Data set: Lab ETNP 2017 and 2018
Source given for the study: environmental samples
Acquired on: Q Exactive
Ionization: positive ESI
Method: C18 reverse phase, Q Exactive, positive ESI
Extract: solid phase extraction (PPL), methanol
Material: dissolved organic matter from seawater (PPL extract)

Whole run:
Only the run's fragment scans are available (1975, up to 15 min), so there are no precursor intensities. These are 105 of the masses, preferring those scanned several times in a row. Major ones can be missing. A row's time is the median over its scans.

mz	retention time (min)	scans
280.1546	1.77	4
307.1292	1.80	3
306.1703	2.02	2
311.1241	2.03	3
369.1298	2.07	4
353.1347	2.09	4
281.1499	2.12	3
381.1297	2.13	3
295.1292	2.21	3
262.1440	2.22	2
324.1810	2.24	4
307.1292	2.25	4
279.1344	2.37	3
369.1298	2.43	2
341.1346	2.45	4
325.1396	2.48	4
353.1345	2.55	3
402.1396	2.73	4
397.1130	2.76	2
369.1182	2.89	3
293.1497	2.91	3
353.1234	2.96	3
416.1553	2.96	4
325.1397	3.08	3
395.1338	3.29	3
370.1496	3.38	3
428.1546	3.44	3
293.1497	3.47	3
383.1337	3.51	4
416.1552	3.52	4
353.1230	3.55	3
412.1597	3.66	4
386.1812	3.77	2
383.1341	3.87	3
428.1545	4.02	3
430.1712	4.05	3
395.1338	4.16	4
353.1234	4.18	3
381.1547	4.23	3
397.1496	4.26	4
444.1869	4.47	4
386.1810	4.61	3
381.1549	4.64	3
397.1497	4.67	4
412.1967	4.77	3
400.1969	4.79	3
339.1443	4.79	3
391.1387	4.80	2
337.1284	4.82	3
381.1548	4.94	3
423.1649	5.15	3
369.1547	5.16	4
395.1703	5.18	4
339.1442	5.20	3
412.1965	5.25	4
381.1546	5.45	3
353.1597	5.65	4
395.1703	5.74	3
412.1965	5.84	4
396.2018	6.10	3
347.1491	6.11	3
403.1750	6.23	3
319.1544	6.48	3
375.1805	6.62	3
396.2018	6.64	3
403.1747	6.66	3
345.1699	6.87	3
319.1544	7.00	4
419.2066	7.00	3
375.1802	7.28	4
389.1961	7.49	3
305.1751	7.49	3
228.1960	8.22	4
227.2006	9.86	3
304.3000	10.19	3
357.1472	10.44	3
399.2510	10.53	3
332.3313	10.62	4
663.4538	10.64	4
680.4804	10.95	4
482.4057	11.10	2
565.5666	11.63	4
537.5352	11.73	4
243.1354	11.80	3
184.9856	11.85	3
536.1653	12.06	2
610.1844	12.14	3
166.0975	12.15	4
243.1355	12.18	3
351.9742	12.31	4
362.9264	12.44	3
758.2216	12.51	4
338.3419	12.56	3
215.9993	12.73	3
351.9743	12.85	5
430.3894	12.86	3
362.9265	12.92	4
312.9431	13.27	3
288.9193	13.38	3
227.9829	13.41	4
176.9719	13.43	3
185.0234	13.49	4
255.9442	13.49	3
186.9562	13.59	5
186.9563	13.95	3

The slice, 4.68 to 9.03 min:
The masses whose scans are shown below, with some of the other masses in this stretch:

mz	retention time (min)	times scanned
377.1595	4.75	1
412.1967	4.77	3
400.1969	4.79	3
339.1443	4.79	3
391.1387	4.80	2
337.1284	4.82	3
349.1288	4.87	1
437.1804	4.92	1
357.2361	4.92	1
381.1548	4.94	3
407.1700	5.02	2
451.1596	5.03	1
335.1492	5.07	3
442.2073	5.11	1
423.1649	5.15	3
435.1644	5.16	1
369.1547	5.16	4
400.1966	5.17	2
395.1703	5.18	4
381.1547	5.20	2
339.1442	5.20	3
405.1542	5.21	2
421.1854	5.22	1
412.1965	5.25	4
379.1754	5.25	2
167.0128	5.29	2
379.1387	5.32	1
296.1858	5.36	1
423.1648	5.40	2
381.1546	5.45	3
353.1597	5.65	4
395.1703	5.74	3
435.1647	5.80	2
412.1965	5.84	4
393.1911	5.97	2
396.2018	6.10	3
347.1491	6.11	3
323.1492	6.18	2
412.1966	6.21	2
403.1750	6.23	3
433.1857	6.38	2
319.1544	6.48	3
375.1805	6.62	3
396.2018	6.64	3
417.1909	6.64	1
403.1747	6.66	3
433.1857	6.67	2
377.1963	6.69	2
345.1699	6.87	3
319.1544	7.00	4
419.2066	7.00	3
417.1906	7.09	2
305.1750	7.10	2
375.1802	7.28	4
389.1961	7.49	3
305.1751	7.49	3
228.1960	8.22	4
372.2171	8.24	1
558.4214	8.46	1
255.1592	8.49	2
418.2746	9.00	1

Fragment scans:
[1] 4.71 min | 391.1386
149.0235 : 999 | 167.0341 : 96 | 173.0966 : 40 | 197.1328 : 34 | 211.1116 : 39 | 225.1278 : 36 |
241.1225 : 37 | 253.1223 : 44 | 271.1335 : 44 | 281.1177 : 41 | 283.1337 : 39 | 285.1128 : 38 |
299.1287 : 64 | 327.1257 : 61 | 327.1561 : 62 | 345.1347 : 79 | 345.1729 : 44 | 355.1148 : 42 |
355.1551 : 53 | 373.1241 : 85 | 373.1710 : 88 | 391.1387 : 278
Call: Ion formula probably C20H23O8+. This ion alone may not settle the call.
Peak assignments: 391.1387 precursor | 345.1347 C19H21O6+ (CH2O2 lost) | 299.1287 C18H19O4+ (C2H4O4 lost) | 281.1177 C18H17O3+ | 271.1335 C17H19O3+ | 253.1223 C17H17O2+ | 173.0966 C12H13O+ | 167.0341 C8H7O4+ | 149.0235 C8H5O3+

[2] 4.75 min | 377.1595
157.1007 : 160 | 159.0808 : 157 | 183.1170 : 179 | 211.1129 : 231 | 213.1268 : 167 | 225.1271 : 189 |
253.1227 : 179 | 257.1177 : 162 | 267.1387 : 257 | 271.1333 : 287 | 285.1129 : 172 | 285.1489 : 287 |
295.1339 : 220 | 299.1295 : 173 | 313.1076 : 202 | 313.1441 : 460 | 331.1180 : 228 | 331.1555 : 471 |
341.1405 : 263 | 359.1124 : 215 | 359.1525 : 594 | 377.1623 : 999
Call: Mass differences fit C2H6O to 331.1180, CH2O2 + H2O to 313.1441. No confident formula. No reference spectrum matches.

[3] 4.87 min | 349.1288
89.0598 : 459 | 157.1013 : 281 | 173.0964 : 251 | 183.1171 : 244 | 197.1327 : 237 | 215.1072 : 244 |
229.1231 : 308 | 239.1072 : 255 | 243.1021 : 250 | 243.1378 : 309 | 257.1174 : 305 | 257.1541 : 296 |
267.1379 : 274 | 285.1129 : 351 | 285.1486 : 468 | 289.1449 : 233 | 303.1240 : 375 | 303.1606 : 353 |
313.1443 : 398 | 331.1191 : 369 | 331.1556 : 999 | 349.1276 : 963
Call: C18H21O7+; most likely C18H20O7 as [M+H]+. No structure assigned.
Peak assignments: 349.1276 precursor | 303.1240 C17H19O5+ (CH2O2 lost) | 285.1129 C17H17O4+ (CH2O2 + H2O lost) | 257.1174 C16H17O3+ (C2H4O4 lost) | 243.1378 C16H19O2+ | 243.1021 C15H15O3+ | 239.1072 C16H15O2+ | 229.1231 C15H17O2+ | 215.1072 C14H15O2+ | 197.1327 C15H17+ | 183.1171 C14H15+ | 173.0964 C12H13O+ | 157.1013 C12H13+ | 89.0598 C4H9O2+

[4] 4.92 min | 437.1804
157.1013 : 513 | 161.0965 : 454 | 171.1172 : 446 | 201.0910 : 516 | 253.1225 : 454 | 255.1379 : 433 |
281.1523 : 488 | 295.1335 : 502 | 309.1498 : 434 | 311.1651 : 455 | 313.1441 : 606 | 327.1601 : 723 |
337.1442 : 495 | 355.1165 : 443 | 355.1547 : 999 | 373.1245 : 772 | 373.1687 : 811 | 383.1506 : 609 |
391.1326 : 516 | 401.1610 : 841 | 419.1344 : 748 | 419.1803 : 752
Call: C22H29O9+; most likely C22H28O9 as [M+H]+. No structure assigned.
Peak assignments: 401.1610 C22H25O7+ (2 H2O lost) | 383.1506 C22H23O6+ (3 H2O lost) | 355.1547 C21H23O5+ | 337.1442 C21H21O4+ | 327.1601 C20H23O4+ | 313.1441 C19H21O4+ | 311.1651 C20H23O3+ | 309.1498 C20H21O3+ | 295.1335 C19H19O3+ | 255.1379 C17H19O2+ | 253.1225 C17H17O2+ | 201.0910 C13H13O2+ | 171.1172 C13H15+ | 161.0965 C11H13O+ | 157.1013 C12H13+

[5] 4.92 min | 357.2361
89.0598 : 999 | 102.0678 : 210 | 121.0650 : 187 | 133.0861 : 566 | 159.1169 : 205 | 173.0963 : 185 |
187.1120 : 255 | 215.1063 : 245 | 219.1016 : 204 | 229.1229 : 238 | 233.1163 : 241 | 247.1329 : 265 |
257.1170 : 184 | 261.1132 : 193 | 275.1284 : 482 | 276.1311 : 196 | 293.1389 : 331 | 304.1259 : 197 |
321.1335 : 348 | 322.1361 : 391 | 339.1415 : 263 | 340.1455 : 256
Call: Small ions: 159.1169 C12H15+, 133.0861 C6H13O3+, 121.0650 C8H9O+, 89.0598 C4H9O2+. Often a marker: 133.0861 (polyethylene glycol unit), 89.0598 (polyethylene glycol unit); isomers are possible. No confident formula. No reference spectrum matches.

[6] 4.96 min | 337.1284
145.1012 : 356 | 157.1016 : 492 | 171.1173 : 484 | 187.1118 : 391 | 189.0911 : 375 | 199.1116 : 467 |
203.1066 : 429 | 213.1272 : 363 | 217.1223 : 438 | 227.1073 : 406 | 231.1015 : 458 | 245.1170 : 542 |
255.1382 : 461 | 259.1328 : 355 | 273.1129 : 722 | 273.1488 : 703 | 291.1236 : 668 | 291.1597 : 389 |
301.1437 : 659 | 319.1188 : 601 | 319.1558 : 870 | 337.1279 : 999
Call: Composition C17H21O7+; not identified further.
Peak assignments: 337.1279 precursor | 319.1188 C17H19O6+ (H2O lost) | 291.1236 C16H19O5+ (CH2O2 lost) | 273.1129 C16H17O4+ (CH2O2 + H2O lost) | 259.1328 C16H19O3+ (CH2O4 lost) | 245.1170 C15H17O3+ (C2H4O4 lost) | 231.1015 C14H15O3+ | 227.1073 C15H15O2+ | 217.1223 C14H17O2+ | 213.1272 C15H17O+ | 203.1066 C13H15O2+ | 199.1116 C14H15O+ | 189.0911 C12H13O2+ | 187.1118 C13H15O+ | 171.1173 C13H15+ | 157.1016 C12H13+ | 145.1012 C11H13+

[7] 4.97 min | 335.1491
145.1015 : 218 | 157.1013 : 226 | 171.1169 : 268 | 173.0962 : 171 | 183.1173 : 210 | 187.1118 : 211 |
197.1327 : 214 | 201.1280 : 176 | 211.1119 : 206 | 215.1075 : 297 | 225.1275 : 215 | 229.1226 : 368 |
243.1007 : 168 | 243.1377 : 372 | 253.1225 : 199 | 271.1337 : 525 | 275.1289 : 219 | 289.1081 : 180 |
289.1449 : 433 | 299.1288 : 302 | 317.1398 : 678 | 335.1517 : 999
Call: Mass differences fit H2O to 317.1398, 2 H2O to 299.1288, CH2O2 to 289.1449, CH2O2 + H2O to 271.1337. Small ions: 171.1169 C13H15+, 157.1013 C12H13+, 145.1015 C11H13+. No confident formula. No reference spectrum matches.

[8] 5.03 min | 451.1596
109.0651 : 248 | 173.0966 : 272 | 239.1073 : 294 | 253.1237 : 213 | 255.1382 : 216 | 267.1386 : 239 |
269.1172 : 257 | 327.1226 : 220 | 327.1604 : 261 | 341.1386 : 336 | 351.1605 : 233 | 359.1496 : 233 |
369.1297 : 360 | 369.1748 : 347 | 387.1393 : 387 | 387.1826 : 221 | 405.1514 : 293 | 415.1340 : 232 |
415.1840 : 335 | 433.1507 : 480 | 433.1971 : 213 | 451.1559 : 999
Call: Reads as metal adduct ion.

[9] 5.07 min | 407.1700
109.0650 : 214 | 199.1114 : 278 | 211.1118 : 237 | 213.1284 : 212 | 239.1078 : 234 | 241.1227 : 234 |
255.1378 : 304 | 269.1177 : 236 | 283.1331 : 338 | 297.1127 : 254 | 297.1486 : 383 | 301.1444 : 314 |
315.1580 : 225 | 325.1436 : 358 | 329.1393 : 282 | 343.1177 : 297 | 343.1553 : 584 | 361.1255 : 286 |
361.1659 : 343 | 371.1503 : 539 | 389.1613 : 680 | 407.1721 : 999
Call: C21H27O8+; most likely C21H26O8 as [M+H]+. No structure assigned.
Peak assignments: 407.1721 precursor | 371.1503 C21H23O6+ (2 H2O lost) | 361.1659 C20H25O6+ (CH2O2 lost) | 343.1553 C20H23O5+ (CH2O2 + H2O lost) | 343.1177 C19H19O6+ | 329.1393 C19H21O5+ (C2H6O3 lost) | 325.1436 C20H21O4+ | 301.1444 C18H21O4+ | 297.1486 C19H21O3+ | 297.1127 C18H17O4+ | 283.1331 C18H19O3+ | 269.1177 C17H17O3+ | 255.1378 C17H19O2+ | 241.1227 C16H17O2+ | 239.1078 C16H15O2+ | 213.1284 C15H17O+ | 211.1118 C15H15O+ | 199.1114 C14H15O+ | 109.0650 C7H9O+

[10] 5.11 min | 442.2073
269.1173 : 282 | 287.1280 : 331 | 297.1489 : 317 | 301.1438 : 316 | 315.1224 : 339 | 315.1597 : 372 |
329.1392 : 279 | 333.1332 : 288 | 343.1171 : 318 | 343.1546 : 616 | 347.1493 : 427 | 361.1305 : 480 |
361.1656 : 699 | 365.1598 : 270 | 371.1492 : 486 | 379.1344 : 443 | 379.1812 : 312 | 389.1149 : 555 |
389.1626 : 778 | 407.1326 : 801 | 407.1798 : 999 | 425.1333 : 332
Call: C21H32NO9+; most likely C21H28O9 as [M+NH4]+. No structure assigned. A better scan would help confirm this.
Peak assignments: 371.1492 C21H23O6+ | 365.1598 C19H25O7+ (C2H7NO2 lost) | 361.1656 C20H25O6+ | 347.1493 C19H23O6+ | 343.1546 C20H23O5+ | 343.1171 C19H19O6+ | 333.1332 C18H21O6+ | 329.1392 C19H21O5+ | 315.1597 C19H23O4+ | 315.1224 C18H19O5+ | 301.1438 C18H21O4+ | 297.1489 C19H21O3+

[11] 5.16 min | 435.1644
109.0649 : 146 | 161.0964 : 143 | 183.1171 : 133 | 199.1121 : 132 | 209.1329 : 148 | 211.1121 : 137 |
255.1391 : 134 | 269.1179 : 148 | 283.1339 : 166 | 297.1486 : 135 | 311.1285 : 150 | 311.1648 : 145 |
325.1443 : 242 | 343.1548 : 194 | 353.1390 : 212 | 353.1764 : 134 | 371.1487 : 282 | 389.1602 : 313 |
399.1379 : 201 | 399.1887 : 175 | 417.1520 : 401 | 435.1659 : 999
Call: Ion formula probably C22H27O9+.
Peak assignments: 435.1659 precursor | 389.1602 C21H25O7+ (CH2O2 lost) | 371.1487 C21H23O6+ (CH2O2 + H2O lost) | 353.1390 C21H21O5+ | 343.1548 C20H23O5+ (C2H4O4 lost) | 325.1443 C20H21O4+ | 311.1648 C20H23O3+ | 311.1285 C19H19O4+ | 297.1486 C19H21O3+ | 283.1339 C18H19O3+ | 269.1179 C17H17O3+ | 255.1391 C17H19O2+ | 211.1121 C15H15O+ | 209.1329 C16H17+ | 199.1121 C14H15O+ | 183.1171 C14H15+ | 161.0964 C11H13O+ | 109.0649 C7H9O+

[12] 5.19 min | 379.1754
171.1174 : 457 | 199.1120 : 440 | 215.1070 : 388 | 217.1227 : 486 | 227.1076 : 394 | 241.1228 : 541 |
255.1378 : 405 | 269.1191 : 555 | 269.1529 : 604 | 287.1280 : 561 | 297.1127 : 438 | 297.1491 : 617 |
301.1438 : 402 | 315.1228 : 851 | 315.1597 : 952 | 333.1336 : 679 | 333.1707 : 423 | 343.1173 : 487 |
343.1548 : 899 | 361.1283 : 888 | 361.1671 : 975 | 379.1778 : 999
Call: C20H27O7+; most likely C20H26O7 as [M+H]+. No structure assigned.
Peak assignments: 379.1778 precursor | 343.1548 C20H23O5+ (2 H2O lost) | 333.1707 C19H25O5+ (CH2O2 lost) | 333.1336 C18H21O6+ (C2H6O lost) | 315.1597 C19H23O4+ (CH2O2 + H2O lost) | 315.1228 C18H19O5+ | 301.1438 C18H21O4+ (C2H6O3 lost) | 297.1491 C19H21O3+ | 297.1127 C18H17O4+ | 287.1280 C17H19O4+ (C3H8O3 lost) | 269.1529 C18H21O2+ | 255.1378 C17H19O2+ | 241.1228 C16H17O2+ | 227.1076 C15H15O2+ | 217.1227 C14H17O2+ | 215.1070 C14H15O2+ | 199.1120 C14H15O+ | 171.1174 C13H15+

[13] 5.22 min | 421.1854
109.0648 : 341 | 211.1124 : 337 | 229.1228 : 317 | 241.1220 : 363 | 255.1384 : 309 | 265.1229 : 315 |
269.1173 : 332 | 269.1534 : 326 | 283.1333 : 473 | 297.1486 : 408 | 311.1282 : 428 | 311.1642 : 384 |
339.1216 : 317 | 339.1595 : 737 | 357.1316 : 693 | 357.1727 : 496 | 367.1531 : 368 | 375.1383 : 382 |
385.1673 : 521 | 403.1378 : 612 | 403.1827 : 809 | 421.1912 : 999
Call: C22H29O8+; most likely C22H28O8 as [M+H]+. No structure assigned.
Peak assignments: 339.1595 C21H23O4+ | 311.1642 C20H23O3+ | 311.1282 C19H19O4+ | 297.1486 C19H21O3+ | 283.1333 C18H19O3+ | 269.1534 C18H21O2+ | 269.1173 C17H17O3+ | 255.1384 C17H19O2+ | 241.1220 C16H17O2+ | 229.1228 C15H17O2+ | 211.1124 C15H15O+ | 109.0648 C7H9O+

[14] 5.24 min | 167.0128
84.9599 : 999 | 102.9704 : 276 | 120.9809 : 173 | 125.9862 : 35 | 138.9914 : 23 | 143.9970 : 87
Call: Reads as inorganic or metal-containing ion.

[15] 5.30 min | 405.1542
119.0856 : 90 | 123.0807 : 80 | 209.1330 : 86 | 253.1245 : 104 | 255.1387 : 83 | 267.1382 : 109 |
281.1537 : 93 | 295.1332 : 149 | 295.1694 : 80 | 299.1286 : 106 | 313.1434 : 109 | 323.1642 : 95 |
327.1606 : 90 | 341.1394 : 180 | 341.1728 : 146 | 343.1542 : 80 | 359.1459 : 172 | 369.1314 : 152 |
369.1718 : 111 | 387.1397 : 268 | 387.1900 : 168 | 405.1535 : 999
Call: Probably not a sample metabolite as such: calcium adduct ion, CaC15H29N2O8+.

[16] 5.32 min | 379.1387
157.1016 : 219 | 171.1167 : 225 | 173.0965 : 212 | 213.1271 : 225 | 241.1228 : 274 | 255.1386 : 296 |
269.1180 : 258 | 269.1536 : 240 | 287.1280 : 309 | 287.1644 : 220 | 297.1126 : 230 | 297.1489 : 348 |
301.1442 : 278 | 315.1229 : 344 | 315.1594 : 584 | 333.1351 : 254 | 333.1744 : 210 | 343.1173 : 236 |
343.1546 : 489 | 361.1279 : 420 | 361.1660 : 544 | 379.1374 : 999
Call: Composition C19H23O8+; not identified further.
Peak assignments: 379.1374 precursor | 361.1279 C19H21O7+ (H2O lost) | 343.1173 C19H19O6+ (2 H2O lost) | 315.1229 C18H19O5+ (CH2O2 + H2O lost) | 301.1442 C18H21O4+ (CH2O4 lost) | 297.1126 C18H17O4+ | 287.1280 C17H19O4+ (C2H4O4 lost) | 269.1180 C17H17O3+ | 255.1386 C17H19O2+ | 241.1228 C16H17O2+ | 213.1271 C15H17O+ | 173.0965 C12H13O+ | 171.1167 C13H15+ | 157.1016 C12H13+

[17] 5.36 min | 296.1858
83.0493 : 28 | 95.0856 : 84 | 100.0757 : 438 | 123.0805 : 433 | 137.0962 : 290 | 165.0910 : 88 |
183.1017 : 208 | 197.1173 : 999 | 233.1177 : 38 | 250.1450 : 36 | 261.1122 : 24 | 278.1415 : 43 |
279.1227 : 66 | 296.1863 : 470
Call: Composition C16H26NO4+; not identified further.
Peak assignments: 296.1863 precursor | 197.1173 C11H17O3+ (C5H9NO lost) | 183.1017 C10H15O3+ | 165.0910 C10H13O2+ | 137.0962 C9H13O+ | 123.0805 C8H11O+ | 100.0757 C5H10NO+ | 95.0856 C7H11+

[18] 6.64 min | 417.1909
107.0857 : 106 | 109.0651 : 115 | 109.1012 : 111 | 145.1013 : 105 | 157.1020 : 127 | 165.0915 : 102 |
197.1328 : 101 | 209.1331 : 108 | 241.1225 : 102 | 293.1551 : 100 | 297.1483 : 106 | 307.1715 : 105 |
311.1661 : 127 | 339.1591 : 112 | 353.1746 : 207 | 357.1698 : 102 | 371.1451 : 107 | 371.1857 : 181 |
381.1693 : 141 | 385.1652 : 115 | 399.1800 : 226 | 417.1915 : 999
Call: C23H29O7+; most likely C23H28O7 as [M+H]+. No structure assigned.
Peak assignments: 417.1915 precursor | 399.1800 C23H27O6+ (H2O lost) | 385.1652 C22H25O6+ (CH4O lost) | 381.1693 C23H25O5+ (2 H2O lost) | 371.1857 C22H27O5+ (CH2O2 lost) | 357.1698 C21H25O5+ (C2H4O2 lost) | 353.1746 C22H25O4+ (CH2O2 + H2O lost) | 339.1591 C21H23O4+ (C2H6O3 lost) | 297.1483 C19H21O3+ | 241.1225 C16H17O2+ | 209.1331 C16H17+ | 197.1328 C15H17+ | 165.0915 C10H13O2+ | 157.1020 C12H13+ | 145.1013 C11H13+ | 109.1012 C8H13+ | 109.0651 C7H9O+ | 107.0857 C8H11+

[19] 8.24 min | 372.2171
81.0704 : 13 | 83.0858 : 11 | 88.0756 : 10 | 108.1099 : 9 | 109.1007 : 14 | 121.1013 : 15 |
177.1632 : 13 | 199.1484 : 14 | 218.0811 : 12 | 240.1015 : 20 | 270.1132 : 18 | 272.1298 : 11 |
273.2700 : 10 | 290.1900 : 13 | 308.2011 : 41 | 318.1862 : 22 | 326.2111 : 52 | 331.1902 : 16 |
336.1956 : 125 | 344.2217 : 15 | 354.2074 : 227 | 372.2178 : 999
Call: Composition C22H30NO4+; not identified further.
Peak assignments: 372.2178 precursor | 354.2074 C22H28NO3+ (H2O lost) | 344.2217 C21H30NO3+ (CO lost) | 336.1956 C22H26NO2+ (2 H2O lost) | 331.1902 C20H27O4+ (C2H3N lost) | 326.2111 C21H28NO2+ (CH2O2 lost) | 318.1862 C22H24NO+ (3 H2O lost) | 308.2011 C21H26NO+ (CH2O2 + H2O lost) | 290.1900 C21H24N+ | 270.1132 C16H16NO3+ | 240.1015 C15H14NO2+ | 218.0811 C12H12NO3+ | 199.1484 C15H19+ | 177.1632 C13H21+ | 121.1013 C9H13+ | 109.1007 C8H13+ | 88.0756 C4H10NO+ | 83.0858 C6H11+ | 81.0704 C6H9+

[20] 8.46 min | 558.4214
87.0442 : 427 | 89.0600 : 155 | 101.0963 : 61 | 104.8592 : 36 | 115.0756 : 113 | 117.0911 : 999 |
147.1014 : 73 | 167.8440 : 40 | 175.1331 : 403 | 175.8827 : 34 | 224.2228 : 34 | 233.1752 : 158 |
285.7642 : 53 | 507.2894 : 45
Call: C27H60NO10+; most likely C27H56O10 as [M+NH4]+. No structure assigned.
Chance of each structure for C27H56O10 [M+NH4]+: PPG (9), CC(O)COC(C)COC(C)COC(C)COC(C)COC(C)COC(C)COC(C)COC(C)CO (0.17) | not listed (0.83)
Peak assignments: 233.1752 C12H25O4+ | 175.1331 C9H19O3+ | 147.1014 C7H15O3+ | 117.0911 C6H13O2+ | 115.0756 C6H11O2+ | 101.0963 C6H13O+ | 89.0600 C4H9O2+ | 87.0442 C4H7O2+

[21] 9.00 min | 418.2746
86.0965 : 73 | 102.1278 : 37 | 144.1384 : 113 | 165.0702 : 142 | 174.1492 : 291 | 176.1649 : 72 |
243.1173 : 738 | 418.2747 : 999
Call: C28H36NO2+; most likely C28H35NO2 as [M+H]+. No structure assigned.
Chance of each structure for C28H35NO2 [M+H]+: 2-[propan-2-yl(4-trityloxybutyl)amino]ethanol, CC(C)N(CCO)CCCCOC(c1ccccc1)(c1ccccc1)c1ccccc1 (0.10) | 6-[3-hydroxypropyl(trityl)amino]hexan-1-ol, OCCCCCCN(CCCO)C(c1ccccc1)(c1ccccc1)c1ccccc1 (0.04) | 2-[6-(tritylamino)hexyl]propane-1,3-diol, OCC(CO)CCCCCCNC(c1ccccc1)(c1ccccc1)c1ccccc1 (0.03) | not listed (0.83)
Peak assignments: 418.2747 precursor | 243.1173 C19H15+ | 176.1649 C9H22NO2+ | 174.1492 C9H20NO2+ | 165.0702 C13H9+ | 144.1384 C8H18NO+ | 102.1278 C6H16N+ | 86.0965 C5H12N+

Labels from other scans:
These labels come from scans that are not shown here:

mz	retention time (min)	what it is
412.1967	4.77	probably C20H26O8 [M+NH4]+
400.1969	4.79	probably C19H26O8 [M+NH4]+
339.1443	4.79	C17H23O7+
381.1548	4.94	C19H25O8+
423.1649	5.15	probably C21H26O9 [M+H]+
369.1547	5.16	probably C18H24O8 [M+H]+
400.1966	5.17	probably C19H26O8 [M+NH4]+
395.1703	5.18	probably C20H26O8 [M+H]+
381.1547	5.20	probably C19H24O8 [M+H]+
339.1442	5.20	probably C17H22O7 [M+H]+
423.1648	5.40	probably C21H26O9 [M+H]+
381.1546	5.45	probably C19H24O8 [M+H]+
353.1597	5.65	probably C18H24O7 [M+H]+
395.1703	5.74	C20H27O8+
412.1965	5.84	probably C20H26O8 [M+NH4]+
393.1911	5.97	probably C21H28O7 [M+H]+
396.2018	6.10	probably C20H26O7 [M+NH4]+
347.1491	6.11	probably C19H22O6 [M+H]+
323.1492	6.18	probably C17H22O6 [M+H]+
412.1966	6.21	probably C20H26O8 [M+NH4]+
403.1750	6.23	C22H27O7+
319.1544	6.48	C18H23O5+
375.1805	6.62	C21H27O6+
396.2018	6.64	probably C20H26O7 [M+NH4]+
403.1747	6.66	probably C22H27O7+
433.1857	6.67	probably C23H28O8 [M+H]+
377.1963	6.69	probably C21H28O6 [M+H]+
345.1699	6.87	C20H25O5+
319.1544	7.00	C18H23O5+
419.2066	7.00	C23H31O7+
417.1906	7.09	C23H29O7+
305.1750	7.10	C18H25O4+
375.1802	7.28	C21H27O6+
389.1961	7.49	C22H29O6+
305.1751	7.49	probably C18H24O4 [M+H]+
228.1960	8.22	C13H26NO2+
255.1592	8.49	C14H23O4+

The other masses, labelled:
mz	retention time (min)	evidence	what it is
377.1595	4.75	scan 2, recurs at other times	unlabelled (perhaps background, or a peak's tail)
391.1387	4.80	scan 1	tentatively C20H23O8+
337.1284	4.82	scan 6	C17H21O7+
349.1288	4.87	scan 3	probably C18H20O7 [M+H]+
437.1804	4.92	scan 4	probably C22H28O9 [M+H]+
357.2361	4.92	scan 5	unlabelled
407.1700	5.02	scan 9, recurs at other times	probably C21H26O8 [M+H]+ (perhaps background, or a peak's tail)
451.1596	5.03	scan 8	probably a metal adduct ion
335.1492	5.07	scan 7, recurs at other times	unlabelled (perhaps background, or a peak's tail)
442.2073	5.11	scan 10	probably C21H28O9 [M+NH4]+
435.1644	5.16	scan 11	tentatively C22H27O9+
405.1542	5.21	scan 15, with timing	probably [M+H-H2O]+ of the molecule that gives 423.1649 (C21H26O9)
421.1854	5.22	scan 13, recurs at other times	probably C22H28O8 [M+H]+ (perhaps background, or a peak's tail)
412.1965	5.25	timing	probably [M+NH4]+ of the molecule that gives 395.1703 (C20H26O8)
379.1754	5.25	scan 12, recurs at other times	probably C20H26O7 [M+H]+ (perhaps background, or a peak's tail)
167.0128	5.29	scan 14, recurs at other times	probably an inorganic or metal-containing ion (perhaps background, or a peak's tail)
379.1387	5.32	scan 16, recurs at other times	C19H23O8+ (perhaps background, or a peak's tail)
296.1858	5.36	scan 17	C16H26NO4+
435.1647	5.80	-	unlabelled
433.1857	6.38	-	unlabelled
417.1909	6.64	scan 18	probably C23H28O7 [M+H]+
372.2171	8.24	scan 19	C22H30NO4+
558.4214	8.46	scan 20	probably C27H56O10 [M+NH4]+
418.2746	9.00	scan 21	probably C28H35NO2 [M+H]+

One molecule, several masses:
- At 5.15 min, 2 masses probably come from one molecule, C21H26O9: 423.1649 [M+H]+ and 405.1542 [M+H-H2O]+.
- At 5.18 min, 2 masses probably come from one molecule, C20H26O8: 395.1703 [M+H]+ and 412.1965 [M+NH4]+.